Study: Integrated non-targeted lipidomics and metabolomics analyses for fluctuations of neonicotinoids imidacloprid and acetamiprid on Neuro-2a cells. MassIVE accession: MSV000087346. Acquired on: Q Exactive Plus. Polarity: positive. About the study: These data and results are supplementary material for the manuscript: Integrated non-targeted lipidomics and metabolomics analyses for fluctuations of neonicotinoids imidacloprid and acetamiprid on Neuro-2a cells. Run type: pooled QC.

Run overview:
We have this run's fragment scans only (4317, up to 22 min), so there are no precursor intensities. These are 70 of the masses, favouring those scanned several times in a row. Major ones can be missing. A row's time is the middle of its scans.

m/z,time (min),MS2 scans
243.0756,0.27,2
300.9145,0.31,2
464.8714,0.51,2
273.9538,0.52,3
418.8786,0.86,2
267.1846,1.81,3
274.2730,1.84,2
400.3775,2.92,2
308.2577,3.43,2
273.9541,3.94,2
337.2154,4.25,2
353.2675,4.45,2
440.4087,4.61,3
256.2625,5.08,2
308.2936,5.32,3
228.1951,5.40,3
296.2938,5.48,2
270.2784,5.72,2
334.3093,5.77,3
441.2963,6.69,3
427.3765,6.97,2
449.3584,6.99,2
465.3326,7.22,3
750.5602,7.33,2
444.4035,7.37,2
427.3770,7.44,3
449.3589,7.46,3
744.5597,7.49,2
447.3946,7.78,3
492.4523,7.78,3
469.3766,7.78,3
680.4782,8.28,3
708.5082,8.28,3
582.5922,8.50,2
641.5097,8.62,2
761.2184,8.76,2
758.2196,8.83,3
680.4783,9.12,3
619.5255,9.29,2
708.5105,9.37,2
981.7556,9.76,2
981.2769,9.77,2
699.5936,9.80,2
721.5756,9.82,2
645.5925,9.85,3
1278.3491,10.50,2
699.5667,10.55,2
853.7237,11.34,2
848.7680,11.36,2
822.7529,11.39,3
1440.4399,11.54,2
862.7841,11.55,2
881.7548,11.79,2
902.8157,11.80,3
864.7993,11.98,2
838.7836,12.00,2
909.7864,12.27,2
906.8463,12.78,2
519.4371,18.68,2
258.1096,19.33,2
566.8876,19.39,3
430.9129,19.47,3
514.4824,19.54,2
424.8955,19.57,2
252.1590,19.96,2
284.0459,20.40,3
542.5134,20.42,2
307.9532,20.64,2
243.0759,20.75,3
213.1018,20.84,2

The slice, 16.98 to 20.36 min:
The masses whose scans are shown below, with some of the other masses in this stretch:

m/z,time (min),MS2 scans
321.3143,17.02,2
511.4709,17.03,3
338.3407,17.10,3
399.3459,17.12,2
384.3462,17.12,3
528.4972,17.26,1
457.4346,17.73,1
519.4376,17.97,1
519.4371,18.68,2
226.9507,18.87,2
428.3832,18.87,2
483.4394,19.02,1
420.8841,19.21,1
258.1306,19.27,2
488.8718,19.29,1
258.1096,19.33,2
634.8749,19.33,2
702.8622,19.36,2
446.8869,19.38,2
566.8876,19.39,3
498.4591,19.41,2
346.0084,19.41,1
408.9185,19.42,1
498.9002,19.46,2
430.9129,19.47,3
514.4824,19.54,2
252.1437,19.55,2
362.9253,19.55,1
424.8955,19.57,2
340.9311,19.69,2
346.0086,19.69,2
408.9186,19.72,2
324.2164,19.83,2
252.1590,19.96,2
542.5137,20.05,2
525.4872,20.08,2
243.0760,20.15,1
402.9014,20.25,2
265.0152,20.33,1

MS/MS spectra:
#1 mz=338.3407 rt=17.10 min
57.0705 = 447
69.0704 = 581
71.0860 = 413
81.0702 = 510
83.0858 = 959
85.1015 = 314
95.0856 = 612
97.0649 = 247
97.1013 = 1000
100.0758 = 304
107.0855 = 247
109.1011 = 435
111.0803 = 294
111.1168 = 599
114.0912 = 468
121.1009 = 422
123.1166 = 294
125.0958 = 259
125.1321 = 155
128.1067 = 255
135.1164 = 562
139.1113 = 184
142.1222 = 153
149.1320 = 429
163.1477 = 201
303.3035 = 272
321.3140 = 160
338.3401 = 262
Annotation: Ion formula C22H44NO+; adduct and structure open. Estimated probability 0.98. Likely class: Fatty Acyls.
Assigned peaks:
  57.0705 C4H9+
  69.0704 C5H9+
  71.0860 C5H11+
  81.0702 C6H9+
  83.0858 C6H11+
  85.1015 C6H13+
  95.0856 C7H11+
  97.0649 C6H9O+
  97.1013 C7H13+
  100.0758 C5H10NO+
  107.0855 C8H11+
  109.1011 C8H13+
  111.0803 C7H11O+
  111.1168 C8H15+
  114.0912 C6H12NO+
  125.0958 C8H13O+
  125.1321 C9H17+
  128.1067 C7H14NO+
  135.1164 C10H15+
  139.1113 C9H15O+
  142.1222 C8H16NO+
  149.1320 C11H17+
  163.1477 C12H19+
  303.3035 C22H39+ (loss of H2O + NH3)
  321.3140 C22H41O+ (loss of NH3)
  338.3401 C22H44NO+ (precursor)

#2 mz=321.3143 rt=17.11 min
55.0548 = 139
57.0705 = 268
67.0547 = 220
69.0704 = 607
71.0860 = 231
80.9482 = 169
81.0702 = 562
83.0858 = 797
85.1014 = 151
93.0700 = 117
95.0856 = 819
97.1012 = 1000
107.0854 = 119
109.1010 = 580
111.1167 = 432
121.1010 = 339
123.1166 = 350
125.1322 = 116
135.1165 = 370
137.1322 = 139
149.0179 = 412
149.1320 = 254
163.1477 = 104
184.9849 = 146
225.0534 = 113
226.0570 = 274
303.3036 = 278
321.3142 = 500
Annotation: Ion formula C22H41O+; adduct and structure open. Estimated probability 1.00.
Assigned peaks:
  55.0548 C4H7+
  57.0705 C4H9+
  67.0547 C5H7+
  69.0704 C5H9+
  71.0860 C5H11+
  81.0702 C6H9+
  83.0858 C6H11+
  85.1014 C6H13+
  93.0700 C7H9+
  95.0856 C7H11+
  97.1012 C7H13+
  107.0854 C8H11+
  109.1010 C8H13+
  111.1167 C8H15+
  125.1322 C9H17+
  135.1165 C10H15+
  137.1322 C10H17+
  149.1320 C11H17+
  163.1477 C12H19+
  303.3036 C22H39+ (loss of H2O)
  321.3142 C22H41O+ (precursor)

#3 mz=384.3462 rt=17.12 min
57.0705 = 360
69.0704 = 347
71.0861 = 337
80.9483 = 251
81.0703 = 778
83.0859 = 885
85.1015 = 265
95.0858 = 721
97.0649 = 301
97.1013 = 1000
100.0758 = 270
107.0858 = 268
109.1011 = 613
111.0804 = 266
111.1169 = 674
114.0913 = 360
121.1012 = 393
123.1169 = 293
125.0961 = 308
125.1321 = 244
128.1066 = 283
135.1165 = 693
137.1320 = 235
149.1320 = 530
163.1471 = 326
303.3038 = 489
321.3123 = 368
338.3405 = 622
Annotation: Likely formula C23H45NO3 ([M+H]+, ion C23H46NO3+). Estimated probability 0.96.
Assigned peaks:
  57.0705 C4H9+
  69.0704 C5H9+
  71.0861 C5H11+
  81.0703 C6H9+
  83.0859 C6H11+
  85.1015 C6H13+
  95.0858 C7H11+
  97.0649 C6H9O+
  97.1013 C7H13+
  100.0758 C5H10NO+
  107.0858 C8H11+
  109.1011 C8H13+
  111.0804 C7H11O+
  111.1169 C8H15+
  114.0913 C6H12NO+
  125.0961 C8H13O+
  125.1321 C9H17+
  128.1066 C7H14NO+
  135.1165 C10H15+
  137.1320 C10H17+
  149.1320 C11H17+
  303.3038 C22H39+
  338.3405 C22H44NO+ (loss of CH2O2)

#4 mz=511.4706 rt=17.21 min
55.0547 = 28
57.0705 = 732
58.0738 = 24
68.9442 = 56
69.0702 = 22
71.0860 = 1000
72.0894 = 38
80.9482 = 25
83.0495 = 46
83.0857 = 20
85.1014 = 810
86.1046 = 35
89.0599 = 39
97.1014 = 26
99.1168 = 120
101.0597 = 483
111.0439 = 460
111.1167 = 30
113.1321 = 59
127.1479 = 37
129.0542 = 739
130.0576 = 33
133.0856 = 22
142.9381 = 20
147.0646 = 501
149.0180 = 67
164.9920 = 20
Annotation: Ion formula C32H63O4+; adduct and structure open. Estimated probability 0.98.
Assigned peaks:
  57.0705 C4H9+
  71.0860 C5H11+
  83.0495 C5H7O+
  85.1014 C6H13+
  99.1168 C7H15+
  101.0597 C5H9O2+
  111.0439 C6H7O2+
  113.1321 C8H17+
  129.0542 C6H9O3+
  147.0646 C6H11O4+

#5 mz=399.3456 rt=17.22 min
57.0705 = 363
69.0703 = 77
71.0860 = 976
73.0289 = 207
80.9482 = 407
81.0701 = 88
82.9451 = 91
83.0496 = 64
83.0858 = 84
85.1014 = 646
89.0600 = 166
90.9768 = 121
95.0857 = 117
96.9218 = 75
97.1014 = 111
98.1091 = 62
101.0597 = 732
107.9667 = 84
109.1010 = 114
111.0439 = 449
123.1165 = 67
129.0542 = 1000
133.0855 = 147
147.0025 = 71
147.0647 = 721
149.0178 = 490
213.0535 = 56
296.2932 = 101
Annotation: Likely formula C24H46O4 ([M+H]+, ion C24H47O4+). Estimated probability 0.98. Likely class: Fatty Acyls.
Assigned peaks:
  57.0705 C4H9+
  69.0703 C5H9+
  71.0860 C5H11+
  73.0289 C3H5O2+
  81.0701 C6H9+
  83.0496 C5H7O+
  83.0858 C6H11+
  85.1014 C6H13+
  95.0857 C7H11+
  97.1014 C7H13+
  101.0597 C5H9O2+
  109.1010 C8H13+
  111.0439 C6H7O2+
  129.0542 C6H9O3+
  147.0647 C6H11O4+
Chance of each structure for C24H46O4 [M+H]+:
  bis(7-methyloctyl) hexanedioate, CC(C)CCCCCCOC(=O)CCCCC(=O)OCCCCCCC(C)C: 0.17
  6-(16-methylheptadecoxy)-6-oxohexanoic acid, CC(C)CCCCCCCCCCCCCCCOC(=O)CCCCC(=O)O: 0.05
  dinonyl hexanedioate, CCCCCCCCCOC(=O)CCCCC(=O)OCCCCCCCCC: 0.03
  6-octadecoxy-6-oxohexanoic acid, CCCCCCCCCCCCCCCCCCOC(=O)CCCCC(=O)O: 0.03
  not listed: 0.72

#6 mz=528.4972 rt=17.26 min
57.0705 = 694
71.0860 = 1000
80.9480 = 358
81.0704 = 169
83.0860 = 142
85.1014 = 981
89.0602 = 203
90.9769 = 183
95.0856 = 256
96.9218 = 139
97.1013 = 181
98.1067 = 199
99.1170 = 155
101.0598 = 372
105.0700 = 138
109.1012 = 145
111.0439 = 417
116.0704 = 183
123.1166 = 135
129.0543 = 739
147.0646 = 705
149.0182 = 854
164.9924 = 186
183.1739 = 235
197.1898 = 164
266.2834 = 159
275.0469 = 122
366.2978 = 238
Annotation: Ion formula C32H66NO4+; adduct and structure open. Another ion of the same compound would help confirm this. Estimated probability 0.91.
Assigned peaks:
  57.0705 C4H9+
  71.0860 C5H11+
  81.0704 C6H9+
  83.0860 C6H11+
  85.1014 C6H13+
  95.0856 C7H11+
  97.1013 C7H13+
  99.1170 C7H15+
  101.0598 C5H9O2+
  105.0700 C8H9+
  109.1012 C8H13+
  111.0439 C6H7O2+
  129.0543 C6H9O3+
  147.0646 C6H11O4+
  183.1739 C12H23O+
  197.1898 C13H25O+
  266.2834 C18H36N+

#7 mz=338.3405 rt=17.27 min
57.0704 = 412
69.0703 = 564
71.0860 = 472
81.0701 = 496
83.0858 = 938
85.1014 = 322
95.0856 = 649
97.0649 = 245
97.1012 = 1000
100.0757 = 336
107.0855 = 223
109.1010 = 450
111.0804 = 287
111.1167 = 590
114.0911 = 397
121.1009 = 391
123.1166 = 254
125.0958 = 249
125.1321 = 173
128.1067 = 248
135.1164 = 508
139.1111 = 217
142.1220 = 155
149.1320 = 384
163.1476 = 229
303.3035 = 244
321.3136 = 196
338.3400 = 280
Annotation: Ion formula C22H44NO+; adduct and structure open. Estimated probability 0.99. Likely class: Fatty Acyls.
Assigned peaks:
  57.0704 C4H9+
  69.0703 C5H9+
  71.0860 C5H11+
  81.0701 C6H9+
  83.0858 C6H11+
  85.1014 C6H13+
  95.0856 C7H11+
  97.0649 C6H9O+
  97.1012 C7H13+
  100.0757 C5H10NO+
  107.0855 C8H11+
  109.1010 C8H13+
  111.0804 C7H11O+
  111.1167 C8H15+
  114.0911 C6H12NO+
  125.0958 C8H13O+
  125.1321 C9H17+
  128.1067 C7H14NO+
  135.1164 C10H15+
  139.1111 C9H15O+
  142.1220 C8H16NO+
  149.1320 C11H17+
  163.1476 C12H19+
  303.3035 C22H39+ (loss of H2O + NH3)
  338.3400 C22H44NO+ (precursor)

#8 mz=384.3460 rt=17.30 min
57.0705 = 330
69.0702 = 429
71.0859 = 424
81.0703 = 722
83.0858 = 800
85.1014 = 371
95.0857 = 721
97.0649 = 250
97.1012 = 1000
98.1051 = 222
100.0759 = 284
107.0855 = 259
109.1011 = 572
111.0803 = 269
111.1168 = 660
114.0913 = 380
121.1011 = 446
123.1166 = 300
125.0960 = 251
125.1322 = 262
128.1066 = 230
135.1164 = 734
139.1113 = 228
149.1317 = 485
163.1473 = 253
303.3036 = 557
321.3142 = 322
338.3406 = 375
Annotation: Likely formula C23H45NO3 ([M+H]+, ion C23H46NO3+). Estimated probability 0.96.
Assigned peaks:
  57.0705 C4H9+
  69.0702 C5H9+
  71.0859 C5H11+
  81.0703 C6H9+
  83.0858 C6H11+
  85.1014 C6H13+
  95.0857 C7H11+
  97.0649 C6H9O+
  97.1012 C7H13+
  100.0759 C5H10NO+
  107.0855 C8H11+
  109.1011 C8H13+
  111.0803 C7H11O+
  111.1168 C8H15+
  114.0913 C6H12NO+
  125.0960 C8H13O+
  125.1322 C9H17+
  128.1066 C7H14NO+
  135.1164 C10H15+
  139.1113 C9H15O+
  149.1317 C11H17+
  163.1473 C12H19+
  303.3036 C22H39+
  321.3142 C22H41O+ (loss of CH5NO2)
  338.3406 C22H44NO+ (loss of CH2O2)

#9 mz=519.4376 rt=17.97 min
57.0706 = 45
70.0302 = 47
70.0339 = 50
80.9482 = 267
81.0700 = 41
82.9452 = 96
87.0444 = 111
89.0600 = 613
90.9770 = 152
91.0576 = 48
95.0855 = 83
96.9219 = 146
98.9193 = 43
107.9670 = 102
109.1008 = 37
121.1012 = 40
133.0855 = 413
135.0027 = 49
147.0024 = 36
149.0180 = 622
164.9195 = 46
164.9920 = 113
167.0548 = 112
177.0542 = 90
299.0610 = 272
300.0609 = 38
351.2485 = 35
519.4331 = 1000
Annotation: By mass alone: 133.0855 C6H13O3+, 109.1008 C8H13+, 95.0855 C7H11+, 89.0600 C4H9O2+, 87.0444 C4H7O2+, 81.0700 C6H9+.

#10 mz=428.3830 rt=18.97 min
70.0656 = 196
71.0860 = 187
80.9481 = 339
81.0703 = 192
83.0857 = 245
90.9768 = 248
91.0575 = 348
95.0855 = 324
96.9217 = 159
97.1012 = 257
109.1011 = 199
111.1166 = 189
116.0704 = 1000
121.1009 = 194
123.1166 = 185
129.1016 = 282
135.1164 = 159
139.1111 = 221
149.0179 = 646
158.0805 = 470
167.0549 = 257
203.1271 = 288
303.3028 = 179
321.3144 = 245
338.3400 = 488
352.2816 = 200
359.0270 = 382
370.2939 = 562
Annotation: By mass alone: 135.1164 C10H15+, 116.0704 C5H10NO2+, 111.1166 C8H15+, 109.1011 C8H13+, 97.1012 C7H13+, 95.0855 C7H11+, 83.0857 C6H11+, 81.0703 C6H9+, 71.0860 C5H11+, 70.0656 C4H8N+.

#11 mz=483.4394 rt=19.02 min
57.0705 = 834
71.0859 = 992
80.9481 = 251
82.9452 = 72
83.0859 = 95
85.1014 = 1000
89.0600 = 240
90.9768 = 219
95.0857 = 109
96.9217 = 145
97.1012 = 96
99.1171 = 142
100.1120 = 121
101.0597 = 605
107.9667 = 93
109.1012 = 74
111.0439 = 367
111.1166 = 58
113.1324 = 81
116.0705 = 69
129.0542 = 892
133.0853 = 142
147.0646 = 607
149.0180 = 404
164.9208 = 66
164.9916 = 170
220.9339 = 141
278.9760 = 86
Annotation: Likely formula C30H58O4 ([M+H]+, ion C30H59O4+). Estimated probability 0.82.
Assigned peaks:
  57.0705 C4H9+
  71.0859 C5H11+
  83.0859 C6H11+
  85.1014 C6H13+
  95.0857 C7H11+
  97.1012 C7H13+
  99.1171 C7H15+
  101.0597 C5H9O2+
  109.1012 C8H13+
  111.0439 C6H7O2+
  111.1166 C8H15+
  113.1324 C8H17+
  129.0542 C6H9O3+
  147.0646 C6H11O4+
Chance of each structure for C30H58O4 [M+H]+:
  bis(10-methylundecyl) hexanedioate, CC(C)CCCCCCCCCOC(=O)CCCCC(=O)OCCCCCCCCCC(C)C: 0.18
  didodecyl hexanedioate, CCCCCCCCCCCCOC(=O)CCCCC(=O)OCCCCCCCCCCCC: 0.11
  not listed: 0.71

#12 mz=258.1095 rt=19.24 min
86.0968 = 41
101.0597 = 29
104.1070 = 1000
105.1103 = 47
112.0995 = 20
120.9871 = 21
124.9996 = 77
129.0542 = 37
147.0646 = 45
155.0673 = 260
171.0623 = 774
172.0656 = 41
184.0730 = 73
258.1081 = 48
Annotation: Ion formula C8H21NO6P+; adduct and structure open.

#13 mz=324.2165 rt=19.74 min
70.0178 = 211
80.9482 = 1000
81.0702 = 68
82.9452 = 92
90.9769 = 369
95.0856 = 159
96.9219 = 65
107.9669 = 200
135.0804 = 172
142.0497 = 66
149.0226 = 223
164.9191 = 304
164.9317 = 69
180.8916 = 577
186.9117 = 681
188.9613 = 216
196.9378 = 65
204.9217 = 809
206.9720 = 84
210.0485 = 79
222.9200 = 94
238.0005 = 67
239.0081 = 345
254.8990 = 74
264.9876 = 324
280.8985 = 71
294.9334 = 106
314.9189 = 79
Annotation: By mass alone: 142.0497 C6H8NO3+, 135.0804 C9H11O+, 95.0856 C7H11+, 81.0702 C6H9+.

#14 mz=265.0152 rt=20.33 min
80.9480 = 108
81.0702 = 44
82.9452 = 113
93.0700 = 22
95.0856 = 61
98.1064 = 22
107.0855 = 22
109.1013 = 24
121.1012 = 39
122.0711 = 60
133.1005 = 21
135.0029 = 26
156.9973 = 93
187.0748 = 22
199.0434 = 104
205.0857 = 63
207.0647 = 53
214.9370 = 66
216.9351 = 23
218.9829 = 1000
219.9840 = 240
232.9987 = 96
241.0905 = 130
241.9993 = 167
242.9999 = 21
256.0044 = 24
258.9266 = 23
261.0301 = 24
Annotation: Unknown.

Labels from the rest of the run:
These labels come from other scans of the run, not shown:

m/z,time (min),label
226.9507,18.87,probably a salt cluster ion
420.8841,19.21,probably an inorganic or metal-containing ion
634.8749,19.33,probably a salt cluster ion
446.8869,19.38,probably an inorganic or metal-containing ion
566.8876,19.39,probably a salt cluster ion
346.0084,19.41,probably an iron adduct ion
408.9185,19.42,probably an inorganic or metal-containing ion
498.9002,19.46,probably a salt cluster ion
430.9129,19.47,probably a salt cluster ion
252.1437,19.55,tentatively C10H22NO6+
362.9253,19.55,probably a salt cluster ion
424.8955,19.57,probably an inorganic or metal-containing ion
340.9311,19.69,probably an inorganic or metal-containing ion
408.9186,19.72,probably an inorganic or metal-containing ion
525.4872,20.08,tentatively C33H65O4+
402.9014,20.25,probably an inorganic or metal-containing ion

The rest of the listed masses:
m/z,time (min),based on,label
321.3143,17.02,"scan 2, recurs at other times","C22H41O+ (perhaps background, or a peak's tail)"
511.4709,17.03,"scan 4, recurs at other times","C32H63O4+ (perhaps background, or a peak's tail)"
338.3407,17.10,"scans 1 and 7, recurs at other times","C22H44NO+ (perhaps background, or a peak's tail)"
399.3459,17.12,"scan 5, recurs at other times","probably C24H46O4 [M+H]+ (perhaps background, or a peak's tail)"
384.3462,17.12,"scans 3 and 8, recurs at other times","probably C23H45NO3 [M+H]+ (perhaps background, or a peak's tail)"
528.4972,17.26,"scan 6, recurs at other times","probably C32H66NO4+ (perhaps background, or a peak's tail)"
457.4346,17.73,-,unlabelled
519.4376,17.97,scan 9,unlabelled
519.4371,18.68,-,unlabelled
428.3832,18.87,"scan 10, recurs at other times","unlabelled (perhaps background, or a peak's tail)"
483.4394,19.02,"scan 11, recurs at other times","probably C30H58O4 [M+H]+ (perhaps background, or a peak's tail)"
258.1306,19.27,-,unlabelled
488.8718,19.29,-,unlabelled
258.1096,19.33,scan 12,probably C8H21NO6P+
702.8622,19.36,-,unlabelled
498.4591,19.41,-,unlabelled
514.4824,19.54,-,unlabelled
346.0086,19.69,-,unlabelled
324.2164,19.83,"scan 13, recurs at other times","unlabelled (perhaps background, or a peak's tail)"
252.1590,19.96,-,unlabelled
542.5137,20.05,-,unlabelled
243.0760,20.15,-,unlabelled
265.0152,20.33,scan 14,unlabelled